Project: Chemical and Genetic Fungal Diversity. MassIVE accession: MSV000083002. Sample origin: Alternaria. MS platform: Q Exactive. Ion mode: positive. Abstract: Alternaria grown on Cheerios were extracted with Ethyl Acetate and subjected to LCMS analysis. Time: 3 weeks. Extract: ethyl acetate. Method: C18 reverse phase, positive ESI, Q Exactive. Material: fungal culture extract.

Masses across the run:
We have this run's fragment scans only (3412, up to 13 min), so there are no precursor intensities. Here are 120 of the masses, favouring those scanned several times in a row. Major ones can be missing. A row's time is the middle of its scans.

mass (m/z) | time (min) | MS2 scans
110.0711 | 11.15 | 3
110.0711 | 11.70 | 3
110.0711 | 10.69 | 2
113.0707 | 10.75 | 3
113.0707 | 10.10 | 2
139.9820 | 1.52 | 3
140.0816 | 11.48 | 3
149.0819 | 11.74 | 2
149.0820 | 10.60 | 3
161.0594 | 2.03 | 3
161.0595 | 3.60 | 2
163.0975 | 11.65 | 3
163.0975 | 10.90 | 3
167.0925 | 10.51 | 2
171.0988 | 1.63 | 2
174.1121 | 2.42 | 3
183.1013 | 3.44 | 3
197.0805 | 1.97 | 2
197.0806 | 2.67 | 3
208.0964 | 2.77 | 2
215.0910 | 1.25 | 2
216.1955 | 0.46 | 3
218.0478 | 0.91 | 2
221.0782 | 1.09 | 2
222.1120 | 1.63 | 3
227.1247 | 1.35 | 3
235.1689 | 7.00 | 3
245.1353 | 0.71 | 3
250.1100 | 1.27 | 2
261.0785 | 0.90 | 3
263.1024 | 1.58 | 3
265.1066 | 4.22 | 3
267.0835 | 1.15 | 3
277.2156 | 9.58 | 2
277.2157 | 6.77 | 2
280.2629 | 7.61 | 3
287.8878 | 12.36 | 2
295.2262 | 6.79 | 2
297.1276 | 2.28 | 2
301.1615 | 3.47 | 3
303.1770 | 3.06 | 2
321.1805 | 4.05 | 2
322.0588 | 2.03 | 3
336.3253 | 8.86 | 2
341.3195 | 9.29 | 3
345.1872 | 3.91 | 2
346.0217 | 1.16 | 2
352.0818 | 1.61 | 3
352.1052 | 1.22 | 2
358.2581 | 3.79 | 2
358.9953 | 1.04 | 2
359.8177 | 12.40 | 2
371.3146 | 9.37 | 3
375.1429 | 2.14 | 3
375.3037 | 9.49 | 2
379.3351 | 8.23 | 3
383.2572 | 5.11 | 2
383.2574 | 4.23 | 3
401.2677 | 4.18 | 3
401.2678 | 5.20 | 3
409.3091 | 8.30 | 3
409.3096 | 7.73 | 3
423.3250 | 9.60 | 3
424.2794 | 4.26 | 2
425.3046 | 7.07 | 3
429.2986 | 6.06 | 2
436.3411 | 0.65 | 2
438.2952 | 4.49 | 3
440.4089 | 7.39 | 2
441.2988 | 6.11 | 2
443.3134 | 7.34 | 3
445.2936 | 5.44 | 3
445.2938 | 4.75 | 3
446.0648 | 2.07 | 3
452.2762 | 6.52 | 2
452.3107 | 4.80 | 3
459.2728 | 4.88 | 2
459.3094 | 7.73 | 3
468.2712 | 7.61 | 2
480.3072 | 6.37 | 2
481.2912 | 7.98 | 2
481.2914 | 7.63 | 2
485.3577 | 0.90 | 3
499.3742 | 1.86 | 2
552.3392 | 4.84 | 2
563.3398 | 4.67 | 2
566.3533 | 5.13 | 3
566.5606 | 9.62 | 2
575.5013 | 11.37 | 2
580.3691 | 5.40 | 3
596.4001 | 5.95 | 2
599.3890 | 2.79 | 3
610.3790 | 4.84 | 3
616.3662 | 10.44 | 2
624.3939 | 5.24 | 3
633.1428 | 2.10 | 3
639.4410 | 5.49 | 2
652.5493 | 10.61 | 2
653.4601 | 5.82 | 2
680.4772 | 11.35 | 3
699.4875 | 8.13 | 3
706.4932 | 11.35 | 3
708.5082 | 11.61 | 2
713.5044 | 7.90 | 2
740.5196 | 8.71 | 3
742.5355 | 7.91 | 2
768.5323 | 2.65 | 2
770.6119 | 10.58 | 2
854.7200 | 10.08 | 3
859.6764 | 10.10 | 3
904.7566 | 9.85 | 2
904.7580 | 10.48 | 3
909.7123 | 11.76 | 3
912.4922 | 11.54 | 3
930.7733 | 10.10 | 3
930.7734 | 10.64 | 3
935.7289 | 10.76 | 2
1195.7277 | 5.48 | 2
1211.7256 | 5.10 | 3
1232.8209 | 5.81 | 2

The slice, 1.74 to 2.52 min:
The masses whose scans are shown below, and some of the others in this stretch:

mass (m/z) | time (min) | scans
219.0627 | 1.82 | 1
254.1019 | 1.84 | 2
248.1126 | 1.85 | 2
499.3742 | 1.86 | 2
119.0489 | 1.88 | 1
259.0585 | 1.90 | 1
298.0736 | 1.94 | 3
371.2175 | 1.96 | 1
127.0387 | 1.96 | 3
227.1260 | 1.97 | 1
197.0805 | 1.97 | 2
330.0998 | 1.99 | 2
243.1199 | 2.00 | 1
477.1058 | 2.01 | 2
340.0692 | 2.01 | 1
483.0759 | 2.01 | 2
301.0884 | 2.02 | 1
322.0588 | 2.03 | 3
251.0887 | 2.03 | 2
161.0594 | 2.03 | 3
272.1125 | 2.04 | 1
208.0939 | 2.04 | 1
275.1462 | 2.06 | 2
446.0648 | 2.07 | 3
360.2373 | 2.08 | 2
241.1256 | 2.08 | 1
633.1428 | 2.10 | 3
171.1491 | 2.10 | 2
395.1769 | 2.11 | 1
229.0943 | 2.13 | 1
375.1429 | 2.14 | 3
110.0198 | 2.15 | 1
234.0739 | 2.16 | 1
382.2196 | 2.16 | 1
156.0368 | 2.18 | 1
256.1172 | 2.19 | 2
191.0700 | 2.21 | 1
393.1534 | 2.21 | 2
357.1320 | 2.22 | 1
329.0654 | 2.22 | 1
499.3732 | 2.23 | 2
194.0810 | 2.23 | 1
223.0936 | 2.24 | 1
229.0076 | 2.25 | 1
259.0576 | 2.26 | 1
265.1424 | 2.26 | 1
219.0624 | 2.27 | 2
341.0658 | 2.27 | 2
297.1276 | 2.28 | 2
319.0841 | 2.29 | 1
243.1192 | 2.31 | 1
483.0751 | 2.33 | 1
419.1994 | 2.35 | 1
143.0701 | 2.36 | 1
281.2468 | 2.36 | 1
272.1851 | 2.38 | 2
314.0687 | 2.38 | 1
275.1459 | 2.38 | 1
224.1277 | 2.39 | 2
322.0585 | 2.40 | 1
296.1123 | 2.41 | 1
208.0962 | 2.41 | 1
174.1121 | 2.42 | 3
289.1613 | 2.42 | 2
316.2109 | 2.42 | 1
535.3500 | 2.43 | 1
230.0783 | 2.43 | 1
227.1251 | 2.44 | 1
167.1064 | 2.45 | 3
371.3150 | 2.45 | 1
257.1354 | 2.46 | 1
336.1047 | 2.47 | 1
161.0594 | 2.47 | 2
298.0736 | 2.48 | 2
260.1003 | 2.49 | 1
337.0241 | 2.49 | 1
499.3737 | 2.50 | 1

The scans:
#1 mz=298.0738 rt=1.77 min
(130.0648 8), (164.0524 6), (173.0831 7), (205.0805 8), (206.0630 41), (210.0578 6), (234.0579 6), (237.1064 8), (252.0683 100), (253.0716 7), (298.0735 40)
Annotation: Likely formula C13H15NO5S ([M+H]+, ion C13H16NO5S+). (p = 0.91).
Annotated peaks:
  130.0648 C9H8N+
  164.0524 C9H10NS+
  206.0630 C11H12NOS+ (loss of C2H4O4)
  210.0578 C10H12NO2S+ (loss of C3H4O3)
  234.0579 C12H12NO2S+ (loss of CH2O2 + H2O)
  252.0683 C12H14NO3S+ (loss of CH2O2)
  298.0735 precursor

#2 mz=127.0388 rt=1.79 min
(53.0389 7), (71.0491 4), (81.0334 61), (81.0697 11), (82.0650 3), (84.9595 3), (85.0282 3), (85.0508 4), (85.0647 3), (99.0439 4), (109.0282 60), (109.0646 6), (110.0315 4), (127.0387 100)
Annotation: Composition C6H7O3+; not identified further. (p = 1.00).
Annotated peaks:
  53.0389 C4H5+ (loss of C2H2O3)
  71.0491 C4H7O+ (loss of C2O2)
  81.0334 C5H5O+ (loss of CH2O2)
  85.0282 C4H5O2+ (loss of C2H2O)
  99.0439 C5H7O2+ (loss of CO)
  109.0282 C6H5O2+ (loss of H2O)
  127.0387 precursor

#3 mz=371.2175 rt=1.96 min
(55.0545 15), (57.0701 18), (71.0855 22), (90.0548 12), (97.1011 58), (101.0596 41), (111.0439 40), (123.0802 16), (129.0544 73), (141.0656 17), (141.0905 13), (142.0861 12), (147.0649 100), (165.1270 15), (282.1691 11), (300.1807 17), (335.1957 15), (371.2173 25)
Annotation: Best ion formula, uncertain: C18H31N2O6+. Another ion of the same compound would help confirm this. (p = 0.56).
Annotated peaks:
  55.0545 C4H7+
  57.0701 C4H9+
  71.0855 C5H11+
  90.0548 C3H8NO2+
  97.1011 C7H13+
  101.0596 C5H9O2+
  111.0439 C6H7O2+
  123.0802 C8H11O+
  129.0544 C6H9O3+
  141.0656 C6H9N2O2+
  141.0905 C8H13O2+
  142.0861 C7H12NO2+
  147.0649 C6H11O4+
  165.1270 C11H17O+
  282.1691 C15H24NO4+ (loss of C3H7NO2)
  300.1807 C15H26NO5+ (loss of C3H5NO)
  335.1957 C18H27N2O4+ (loss of 2 H2O)
  371.2173 precursor

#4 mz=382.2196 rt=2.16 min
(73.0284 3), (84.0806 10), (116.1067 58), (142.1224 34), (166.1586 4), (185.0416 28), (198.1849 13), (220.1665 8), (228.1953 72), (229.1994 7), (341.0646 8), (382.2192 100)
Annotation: Likely formula C18H33NO6 ([M+Na]+, ion C18H33NNaO6+). Another ion of the same compound would help confirm this. (p = 0.88).
Annotated peaks:
  73.0284 C3H5O2+
  84.0806 C5H10N+
  116.1067 C6H14NO+
  142.1224 C8H16NO+
  166.1586 C11H20N+
  185.0416 C6H10NaO5+
  198.1849 C12H24NO+
  220.1665 C12H23NNaO+
  228.1953 C13H26NO2+
  382.2192 precursor

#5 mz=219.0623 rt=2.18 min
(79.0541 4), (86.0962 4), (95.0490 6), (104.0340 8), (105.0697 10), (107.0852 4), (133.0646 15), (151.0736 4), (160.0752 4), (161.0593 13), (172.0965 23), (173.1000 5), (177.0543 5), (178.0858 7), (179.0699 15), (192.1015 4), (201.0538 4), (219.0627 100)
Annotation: Low-mass fragments fit 107.0852 C8H11+, 105.0697 C8H9+, 104.0340 C3H6NO3+, 95.0490 C6H7O+, 86.0962 C5H12N+, 79.0541 C6H7+.

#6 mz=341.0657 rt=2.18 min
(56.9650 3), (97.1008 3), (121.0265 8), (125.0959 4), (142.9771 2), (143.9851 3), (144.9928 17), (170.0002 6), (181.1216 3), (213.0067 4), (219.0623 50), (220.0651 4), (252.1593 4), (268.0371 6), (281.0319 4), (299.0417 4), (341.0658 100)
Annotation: Likely formula C13H18O7S ([M+Na]+, ion C13H18NaO7S+). (p = 0.90).
Annotated peaks:
  97.1008 C7H13+
  121.0265 C5H6NaO2+
  125.0959 C8H13O+
  142.9771 C3H4NaO3S+
  144.9928 C3H6NaO3S+
  181.1216 C11H17O2+
  213.0067 C5H9O7S+
  219.0623 C10H12NaO4+
  268.0371 C10H13NaO5S+•
  341.0658 precursor

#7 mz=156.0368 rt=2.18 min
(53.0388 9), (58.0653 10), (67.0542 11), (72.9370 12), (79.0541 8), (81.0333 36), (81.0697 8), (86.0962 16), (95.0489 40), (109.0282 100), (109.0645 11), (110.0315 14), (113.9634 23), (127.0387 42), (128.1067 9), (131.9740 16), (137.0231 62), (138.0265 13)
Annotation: Low-mass fragments fit 95.0489 C6H7O+, 81.0333 C5H5O+, 79.0541 C6H7+.

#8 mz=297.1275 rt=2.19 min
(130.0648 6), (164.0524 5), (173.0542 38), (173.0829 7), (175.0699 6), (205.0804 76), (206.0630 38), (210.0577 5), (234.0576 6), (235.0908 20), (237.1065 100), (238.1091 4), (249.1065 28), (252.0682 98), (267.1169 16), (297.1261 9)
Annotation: Best ion formula, uncertain: C9H18N6NaO4+. This scan alone may not settle the call. (p = 0.73).
Annotated peaks:
  205.0804 C6H10N6NaO+ (loss of C3H8O3)
  235.0908 C7H12N6NaO2+ (loss of C2H6O2)
  237.1065 C7H14N6NaO2+ (loss of C2H4O2)
  249.1065 C8H14N6NaO2+ (loss of CH4O2)
  267.1169 C8H16N6NaO3+ (loss of CH2O)
  297.1261 precursor
Chance of each structure for C9H18N6O4 [M+Na]+:
  COCN(CO)c1nc(N)nc(N(CO)COC)n1 (in silico), p=0.08
  COCN(COC)c1nc(N)nc(N(CO)CO)n1, p=0.05
  COCNc1nc(NCOC)nc(N(CO)CO)n1, p=0.04
  none of these, p=0.83

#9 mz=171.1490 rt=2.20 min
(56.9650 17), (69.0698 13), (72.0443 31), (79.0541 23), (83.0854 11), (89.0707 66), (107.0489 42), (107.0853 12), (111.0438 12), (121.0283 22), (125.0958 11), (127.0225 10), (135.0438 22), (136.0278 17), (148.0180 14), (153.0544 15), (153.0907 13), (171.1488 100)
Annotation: Best ion formula, uncertain: C9H19N2O+.

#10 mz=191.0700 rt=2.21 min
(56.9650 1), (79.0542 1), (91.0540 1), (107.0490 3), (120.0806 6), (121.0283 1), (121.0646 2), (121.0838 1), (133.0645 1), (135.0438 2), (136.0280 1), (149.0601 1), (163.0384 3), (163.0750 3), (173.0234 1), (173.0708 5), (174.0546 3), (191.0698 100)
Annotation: Neutral losses: CO to 163.0750, C2H4 to 163.0384, C2H2O to 149.0601. Low-mass fragments fit 121.0646 C8H9O+, 107.0490 C7H7O+, 91.0540 C7H7+, 79.0542 C6H7+.

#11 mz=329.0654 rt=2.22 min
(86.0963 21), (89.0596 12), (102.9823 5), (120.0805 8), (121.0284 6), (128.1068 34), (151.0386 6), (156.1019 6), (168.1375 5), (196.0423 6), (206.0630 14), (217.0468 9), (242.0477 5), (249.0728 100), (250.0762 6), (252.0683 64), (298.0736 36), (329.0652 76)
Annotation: Low-mass fragments fit 128.1068 C7H14NO+, 120.0805 C8H10N+, 89.0596 C4H9O2+, 86.0963 C5H12N+.

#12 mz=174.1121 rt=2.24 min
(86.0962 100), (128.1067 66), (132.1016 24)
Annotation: Tentatively N-acetyl-l-leucine, CC(=O)NC(CC(C)C)C(=O)O or a related isomer (C8H15NO3, [M+H]+). (p = 0.64). Class: Carboxylic acids and derivatives.
Annotated peaks:
  86.0962 C5H12N+ (loss of C3H4O3)
  128.1067 C7H14NO+ (loss of CH2O2)
  132.1016 C6H14NO2+ (loss of C2H2O)

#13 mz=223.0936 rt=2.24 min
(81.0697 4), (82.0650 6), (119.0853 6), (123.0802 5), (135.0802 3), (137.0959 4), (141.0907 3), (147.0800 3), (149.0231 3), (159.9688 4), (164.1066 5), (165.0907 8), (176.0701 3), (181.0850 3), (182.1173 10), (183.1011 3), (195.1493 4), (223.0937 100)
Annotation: Likely formula C10H16O4 ([M+Na]+, ion C10H16NaO4+). (p = 0.78).
Annotated peaks:
  81.0697 C6H9+
  119.0853 C9H11+
  123.0802 C8H11O+
  135.0802 C9H11O+
  137.0959 C9H13O+ (loss of CH3NaO3)
  141.0907 C8H13O2+ (loss of C2H3NaO2)
  147.0800 C10H11O+
  165.0907 C10H13O2+
  181.0850 C10H13O3+
  183.1011 C10H15O3+ (loss of HNaO)
  223.0937 precursor

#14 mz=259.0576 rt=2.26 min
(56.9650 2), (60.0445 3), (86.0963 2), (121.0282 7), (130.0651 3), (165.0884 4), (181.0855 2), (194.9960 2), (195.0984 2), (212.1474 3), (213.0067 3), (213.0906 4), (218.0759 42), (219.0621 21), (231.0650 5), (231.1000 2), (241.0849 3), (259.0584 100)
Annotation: Best ion formula, uncertain: C12H12NaO5+. Another ion of the same compound would help confirm this.

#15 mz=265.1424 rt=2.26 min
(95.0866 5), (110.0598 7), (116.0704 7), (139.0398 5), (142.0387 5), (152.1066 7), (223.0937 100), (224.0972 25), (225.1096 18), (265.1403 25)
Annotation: Composition C15H21O4+; not identified further. This scan alone may not settle the call. Some main peaks are unassigned, so the spectrum may be mixed.

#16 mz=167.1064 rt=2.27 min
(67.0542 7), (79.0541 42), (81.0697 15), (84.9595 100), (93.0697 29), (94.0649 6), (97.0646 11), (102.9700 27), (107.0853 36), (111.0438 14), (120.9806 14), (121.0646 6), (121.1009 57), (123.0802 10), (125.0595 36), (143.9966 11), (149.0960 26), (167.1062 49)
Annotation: Likely formula C10H14O2 ([M+H]+, ion C10H15O2+). (p = 0.75).
Annotated peaks:
  67.0542 C5H7+
  79.0541 C6H7+ (loss of C4H8O2)
  81.0697 C6H9+ (loss of C4H6O2)
  93.0697 C7H9+ (loss of C3H6O2)
  97.0646 C6H9O+ (loss of C4H6O)
  107.0853 C8H11+ (loss of C2H4O2)
  111.0438 C6H7O2+ (loss of C4H8)
  121.0646 C8H9O+ (loss of C2H6O)
  121.1009 C9H13+ (loss of CH2O2)
  123.0802 C8H11O+ (loss of C2H4O)
  125.0595 C7H9O2+ (loss of C3H6)
  149.0960 C10H13O+ (loss of H2O)
  167.1062 precursor
Chance of each structure for C10H14O2 [M+H]+:
  Perillic acid, C=C(C)C1CC=C(C(=O)O)CC1, p=0.20
  myrtenic acid, CC1(C)C2CC=C(C(=O)O)C1C2, p=0.06
  none of these, p=0.74

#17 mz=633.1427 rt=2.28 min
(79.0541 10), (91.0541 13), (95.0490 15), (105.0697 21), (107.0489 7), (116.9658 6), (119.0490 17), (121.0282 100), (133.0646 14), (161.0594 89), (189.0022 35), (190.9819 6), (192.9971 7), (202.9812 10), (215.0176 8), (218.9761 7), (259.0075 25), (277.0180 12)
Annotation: Formula candidates: C29H29O16+ 0.85. If right, neutral C29H28O16, [M+H]+. Under C29H29O16+: peaks explained: 277.0180 C9H9O10+, 259.0075 C9H7O9+, 215.0176 C8H7O7+, 192.9971 C5H5O8+, 190.9819 C5H3O8+, 189.0022 C6H5O7+, 161.0594 C10H9O2+, 133.0646 C9H9O+, 121.0282 C7H5O2+, 119.0490 C8H7O+, 107.0489 C7H7O+, 105.0697 C8H9+, 95.0490 C6H7O+, 91.0541 C7H7+, 79.0541 C6H7+.

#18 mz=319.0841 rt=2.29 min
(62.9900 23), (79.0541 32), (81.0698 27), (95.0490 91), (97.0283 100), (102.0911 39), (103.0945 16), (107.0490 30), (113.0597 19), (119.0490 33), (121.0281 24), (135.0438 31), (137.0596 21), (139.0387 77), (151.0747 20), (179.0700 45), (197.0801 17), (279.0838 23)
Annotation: Appears at about the same time as scan 6, and together they fit one molecule, C13H18O7S, as [M+Na]+ there and [M+H]+ here. That would make the ion C13H19O7S+.
Annotated peaks:
  62.9900 CH3OS+
  79.0541 C6H7+
  81.0698 C6H9+
  95.0490 C6H7O+
  97.0283 C5H5O2+
  107.0490 C7H7O+
  113.0597 C6H9O2+
  119.0490 C8H7O+
  121.0281 C7H5O2+
  135.0438 C8H7O2+
  137.0596 C8H9O2+
  139.0387 C7H7O3+
  151.0747 C9H11O2+
  179.0700 C10H11O3+
  197.0801 C10H13O4+

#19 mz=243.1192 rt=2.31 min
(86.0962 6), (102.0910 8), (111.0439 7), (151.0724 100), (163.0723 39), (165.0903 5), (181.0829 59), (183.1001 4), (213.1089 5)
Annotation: Not annotated.

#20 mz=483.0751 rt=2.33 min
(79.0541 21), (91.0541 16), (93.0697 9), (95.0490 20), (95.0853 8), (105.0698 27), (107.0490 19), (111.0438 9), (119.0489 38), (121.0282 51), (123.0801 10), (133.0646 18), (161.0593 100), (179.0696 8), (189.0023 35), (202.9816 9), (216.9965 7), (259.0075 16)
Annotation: Formula candidates: C20H19O14+ 0.72; C14H20N4O13P+ 0.10. Under C20H19O14+: peaks explained: 259.0075 C9H7O9+, 216.9965 C7H5O8+, 189.0023 C6H5O7+, 179.0696 C10H11O3+, 161.0593 C10H9O2+, 133.0646 C9H9O+, 123.0801 C8H11O+, 121.0282 C7H5O2+, 119.0489 C8H7O+, 111.0438 C6H7O2+, 107.0490 C7H7O+, 105.0698 C8H9+, 95.0853 C7H11+, 95.0490 C6H7O+, 93.0697 C7H9+, 91.0541 C7H7+, 79.0541 C6H7+.

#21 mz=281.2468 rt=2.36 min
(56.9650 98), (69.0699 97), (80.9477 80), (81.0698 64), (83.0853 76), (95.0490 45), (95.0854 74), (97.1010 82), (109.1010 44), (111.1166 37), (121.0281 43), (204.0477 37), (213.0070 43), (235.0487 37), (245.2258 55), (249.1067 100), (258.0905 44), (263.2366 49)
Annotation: Composition C18H33O2+; not identified further. (p = 1.00).
Annotated peaks:
  69.0699 C5H9+
  81.0698 C6H9+
  83.0853 C6H11+
  95.0490 C6H7O+
  95.0854 C7H11+
  97.1010 C7H13+
  109.1010 C8H13+
  111.1166 C8H15+
  245.2258 C18H29+ (loss of 2 H2O)
  263.2366 C18H31O+ (loss of H2O)

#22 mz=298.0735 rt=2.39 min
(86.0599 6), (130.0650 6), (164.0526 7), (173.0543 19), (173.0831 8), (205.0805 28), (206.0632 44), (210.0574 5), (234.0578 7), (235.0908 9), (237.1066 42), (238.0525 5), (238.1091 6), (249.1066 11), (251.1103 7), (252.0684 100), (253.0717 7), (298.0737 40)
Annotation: Likely formula C13H15NO5S ([M+H]+, ion C13H16NO5S+). (p = 0.86).
Annotated peaks:
  86.0599 C4H8NO+
  130.0650 C9H8N+
  164.0526 C9H10NS+
  206.0632 C11H12NOS+ (loss of C2H4O4)
  210.0574 C10H12NO2S+ (loss of C3H4O3)
  234.0578 C12H12NO2S+ (loss of CH2O2 + H2O)
  238.0525 C11H12NO3S+ (loss of C2H4O2)
  252.0684 C12H14NO3S+ (loss of CH2O2)
  298.0737 precursor

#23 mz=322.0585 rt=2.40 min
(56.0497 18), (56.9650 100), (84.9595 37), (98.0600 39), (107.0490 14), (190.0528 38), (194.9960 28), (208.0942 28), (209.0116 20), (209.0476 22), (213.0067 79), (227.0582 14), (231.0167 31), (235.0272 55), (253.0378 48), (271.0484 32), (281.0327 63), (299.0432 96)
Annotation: Likely calcium adduct ion: CaC13H16NO6+. (p = 0.72)

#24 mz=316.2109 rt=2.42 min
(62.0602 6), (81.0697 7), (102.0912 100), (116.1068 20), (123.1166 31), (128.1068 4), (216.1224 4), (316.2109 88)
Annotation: Tentatively COC(=O)CCC(=O)OCCN1C(C)(C)CC(O)CC1(C)C or a related isomer (C16H29NO5, [M+H]+). (p = 0.52). Class: Fatty Acyls.
Annotated peaks:
  62.0602 C2H8NO+
  81.0697 C6H9+
  102.0912 C5H12NO+
  116.1068 C6H14NO+
  123.1166 C9H15+
  128.1068 C7H14NO+
  216.1224 C10H18NO4+
  316.2109 precursor
Chance of each structure for C16H29NO5 [M+H]+:
  COC(=O)CCC(=O)OCCN1C(C)(C)CC(O)CC1(C)C, p=0.21
  C=C(CC(=O)OC)OOCCN1C(C)(C)CC(O)CC1(C)C, p=0.06
  COC(=O)CCC(=O)OCCN1C(C)(C)CCC(O)C1(C)C, p=0.05
  COC(=O)CCC(=O)OC1CC(C)(C)N(CCO)C(C)(C)C1 (in silico), p=0.03
  none of these, p=0.65

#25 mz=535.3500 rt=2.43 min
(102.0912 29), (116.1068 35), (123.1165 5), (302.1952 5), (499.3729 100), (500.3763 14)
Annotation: Neutral losses: HCl to 499.3729. Low-mass fragments fit 116.1068 C6H14NO+, 102.0912 C5H12NO+.

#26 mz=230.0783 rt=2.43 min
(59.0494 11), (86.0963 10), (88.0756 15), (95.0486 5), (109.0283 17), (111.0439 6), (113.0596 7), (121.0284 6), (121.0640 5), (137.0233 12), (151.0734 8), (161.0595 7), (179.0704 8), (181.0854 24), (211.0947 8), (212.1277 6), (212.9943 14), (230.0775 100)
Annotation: Likely formula C11H13NO3 ([M+Na]+, ion C11H13NNaO3+). This scan alone may not settle the call. (p = 0.75).
Annotated peaks:
  59.0494 C3H7O+
  88.0756 C4H10NO+
  95.0486 C6H7O+
  109.0283 C6H5O2+
  111.0439 C6H7O2+
  113.0596 C6H9O2+
  121.0284 C7H5O2+
  121.0640 C8H9O+
  137.0233 C7H5O3+ (loss of C4H8NNa)
  161.0595 C10H9O2+ (loss of CH4NNaO)
  179.0704 C10H11O3+ (loss of CH2NNa)
  181.0854 C10H13O3+ (loss of CNNa)
  230.0775 precursor

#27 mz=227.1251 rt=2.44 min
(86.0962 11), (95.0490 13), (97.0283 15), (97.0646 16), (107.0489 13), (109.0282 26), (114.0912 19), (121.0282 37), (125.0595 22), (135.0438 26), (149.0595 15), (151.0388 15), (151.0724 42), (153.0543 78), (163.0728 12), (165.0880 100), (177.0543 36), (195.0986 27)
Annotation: Neutral losses: CH4O to 195.0986. Low-mass fragments fit 153.0543 C8H9O3+, 86.0962 C5H12N+.

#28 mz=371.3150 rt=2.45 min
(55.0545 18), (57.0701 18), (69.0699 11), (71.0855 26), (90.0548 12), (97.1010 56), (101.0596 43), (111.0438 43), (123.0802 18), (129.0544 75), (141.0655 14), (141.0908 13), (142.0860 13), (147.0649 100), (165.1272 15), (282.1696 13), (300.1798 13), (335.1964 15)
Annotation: [M+H]+ of C22H42O4, probably Di(2-ethylhexyl) adipate, CCCCC(CC)COC(=O)CCCCC(=O)OCC(CC)CCCC. (p = 0.77).
Annotated peaks:
  55.0545 C4H7+
  57.0701 C4H9+
  69.0699 C5H9+
  71.0855 C5H11+
  97.1010 C7H13+
  101.0596 C5H9O2+
  111.0438 C6H7O2+
  123.0802 C8H11O+
  129.0544 C6H9O3+
  141.0908 C8H13O2+
  147.0649 C6H11O4+
  165.1272 C11H17O+
Chance of each structure for C22H42O4 [M+H]+:
  Di(2-ethylhexyl) adipate, CCCCC(CC)COC(=O)CCCCC(=O)OCC(CC)CCCC, p=0.77
  Dioctyl adipate, CCCCCCCCOC(=O)CCCCC(=O)OCCCCCCCC, p=0.05
  none of these, p=0.18

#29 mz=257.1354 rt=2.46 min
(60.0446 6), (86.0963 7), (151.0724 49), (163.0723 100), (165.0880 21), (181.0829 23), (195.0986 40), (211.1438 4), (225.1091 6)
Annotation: Low-mass fragments fit 86.0963 C5H12N+, 60.0446 C2H6NO+. Formula candidates: C11H22NaO5+ 0.10.

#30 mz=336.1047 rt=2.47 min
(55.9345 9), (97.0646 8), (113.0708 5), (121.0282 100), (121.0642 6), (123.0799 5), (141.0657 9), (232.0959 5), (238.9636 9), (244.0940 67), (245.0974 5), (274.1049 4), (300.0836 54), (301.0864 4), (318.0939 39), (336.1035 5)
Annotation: Likely calcium adduct ion: CaC8H23N3O7Na+. (p = 0.56)

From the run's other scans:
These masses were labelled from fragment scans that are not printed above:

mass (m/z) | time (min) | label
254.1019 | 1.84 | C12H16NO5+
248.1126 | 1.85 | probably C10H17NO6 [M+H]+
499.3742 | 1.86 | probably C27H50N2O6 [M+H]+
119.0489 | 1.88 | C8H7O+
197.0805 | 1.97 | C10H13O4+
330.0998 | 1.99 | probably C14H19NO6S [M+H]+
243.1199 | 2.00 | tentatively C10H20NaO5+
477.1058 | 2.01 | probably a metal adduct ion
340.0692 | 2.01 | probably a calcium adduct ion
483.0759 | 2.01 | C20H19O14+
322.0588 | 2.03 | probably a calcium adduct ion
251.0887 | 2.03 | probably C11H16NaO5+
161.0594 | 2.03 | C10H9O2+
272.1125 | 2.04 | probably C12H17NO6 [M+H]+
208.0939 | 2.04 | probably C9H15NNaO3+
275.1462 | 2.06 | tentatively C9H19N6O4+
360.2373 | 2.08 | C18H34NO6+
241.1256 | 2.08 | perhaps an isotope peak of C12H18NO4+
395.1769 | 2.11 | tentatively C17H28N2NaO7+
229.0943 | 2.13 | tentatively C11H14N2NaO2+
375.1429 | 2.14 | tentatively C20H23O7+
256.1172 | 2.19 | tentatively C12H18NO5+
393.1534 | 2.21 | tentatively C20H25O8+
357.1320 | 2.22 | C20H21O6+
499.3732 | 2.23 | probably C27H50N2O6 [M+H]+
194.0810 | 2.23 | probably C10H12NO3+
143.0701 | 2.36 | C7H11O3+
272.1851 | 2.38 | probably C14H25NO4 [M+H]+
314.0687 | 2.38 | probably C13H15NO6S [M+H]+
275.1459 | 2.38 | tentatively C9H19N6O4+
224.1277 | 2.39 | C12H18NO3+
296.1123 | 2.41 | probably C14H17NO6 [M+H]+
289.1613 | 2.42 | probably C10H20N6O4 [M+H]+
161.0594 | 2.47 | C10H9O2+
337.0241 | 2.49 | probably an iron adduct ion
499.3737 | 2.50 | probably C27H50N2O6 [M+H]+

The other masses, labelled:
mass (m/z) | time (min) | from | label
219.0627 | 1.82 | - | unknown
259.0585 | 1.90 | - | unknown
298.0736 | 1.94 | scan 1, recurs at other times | probably C13H15NO5S [M+H]+ (perhaps background, or a peak's tail)
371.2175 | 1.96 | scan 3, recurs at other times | tentatively C18H31N2O6+ (perhaps background, or a peak's tail)
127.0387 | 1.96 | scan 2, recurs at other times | C6H7O3+ (perhaps background, or a peak's tail)
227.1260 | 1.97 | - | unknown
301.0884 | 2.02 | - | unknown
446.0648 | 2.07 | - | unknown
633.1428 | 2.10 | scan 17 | unknown
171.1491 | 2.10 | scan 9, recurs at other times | tentatively C9H19N2O+ (perhaps background, or a peak's tail)
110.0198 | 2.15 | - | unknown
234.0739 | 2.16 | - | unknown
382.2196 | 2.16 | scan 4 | probably C18H33NO6 [M+Na]+
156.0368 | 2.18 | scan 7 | unknown
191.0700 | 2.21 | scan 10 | unknown
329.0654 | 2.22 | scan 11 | unknown
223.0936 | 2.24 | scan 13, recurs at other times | probably C10H16O4 [M+Na]+ (perhaps background, or a peak's tail)
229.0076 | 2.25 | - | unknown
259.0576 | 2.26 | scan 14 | tentatively C12H12NaO5+
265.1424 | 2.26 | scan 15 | probably C15H21O4+ (the spectrum may be mixed)
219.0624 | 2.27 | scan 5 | unknown
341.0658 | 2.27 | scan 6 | probably C13H18O7S [M+Na]+
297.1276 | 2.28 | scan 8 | tentatively C9H18N6NaO4+
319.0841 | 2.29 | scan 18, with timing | probably [M+H]+ of the molecule that gives 341.0658 (C13H18O7S)
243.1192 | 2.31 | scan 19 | unknown
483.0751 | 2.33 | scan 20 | unknown
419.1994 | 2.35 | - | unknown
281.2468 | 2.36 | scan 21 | C18H33O2+
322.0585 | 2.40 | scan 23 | probably a calcium adduct ion
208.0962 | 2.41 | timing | probably [M+H]+ of the molecule that gives 230.0783 (C11H13NO3)
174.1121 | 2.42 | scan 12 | tentatively N-acetyl-l-leucine or an isomer, C8H15NO3 [M+H]+
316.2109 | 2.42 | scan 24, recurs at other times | tentatively COC(=O)CCC(=O)OCCN1C(C)(C)CC(O)CC1(C)C or an isomer, C16H29NO5 [M+H]+, usually a lab contaminant (perhaps background, or a peak's tail)
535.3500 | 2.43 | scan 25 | unknown
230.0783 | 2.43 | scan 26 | probably C11H13NO3 [M+Na]+
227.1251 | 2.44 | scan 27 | unknown
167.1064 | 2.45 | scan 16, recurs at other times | probably C10H14O2 [M+H]+ (perhaps background, or a peak's tail)
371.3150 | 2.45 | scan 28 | likely Di(2-ethylhexyl) adipate, C22H42O4 [M+H]+, usually a lab contaminant
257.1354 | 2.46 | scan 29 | unknown
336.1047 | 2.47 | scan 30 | probably a calcium adduct ion
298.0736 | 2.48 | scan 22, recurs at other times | probably C13H15NO5S [M+H]+ (perhaps background, or a peak's tail)
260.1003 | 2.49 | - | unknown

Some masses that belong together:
- At 2.27 min, 2 masses probably come from one molecule, C13H18O7S: 341.0658 [M+Na]+ and 319.0841 [M+H]+.
- At 2.43 min, 2 masses probably come from one molecule, C11H13NO3: 230.0783 [M+Na]+ and 208.0962 [M+H]+.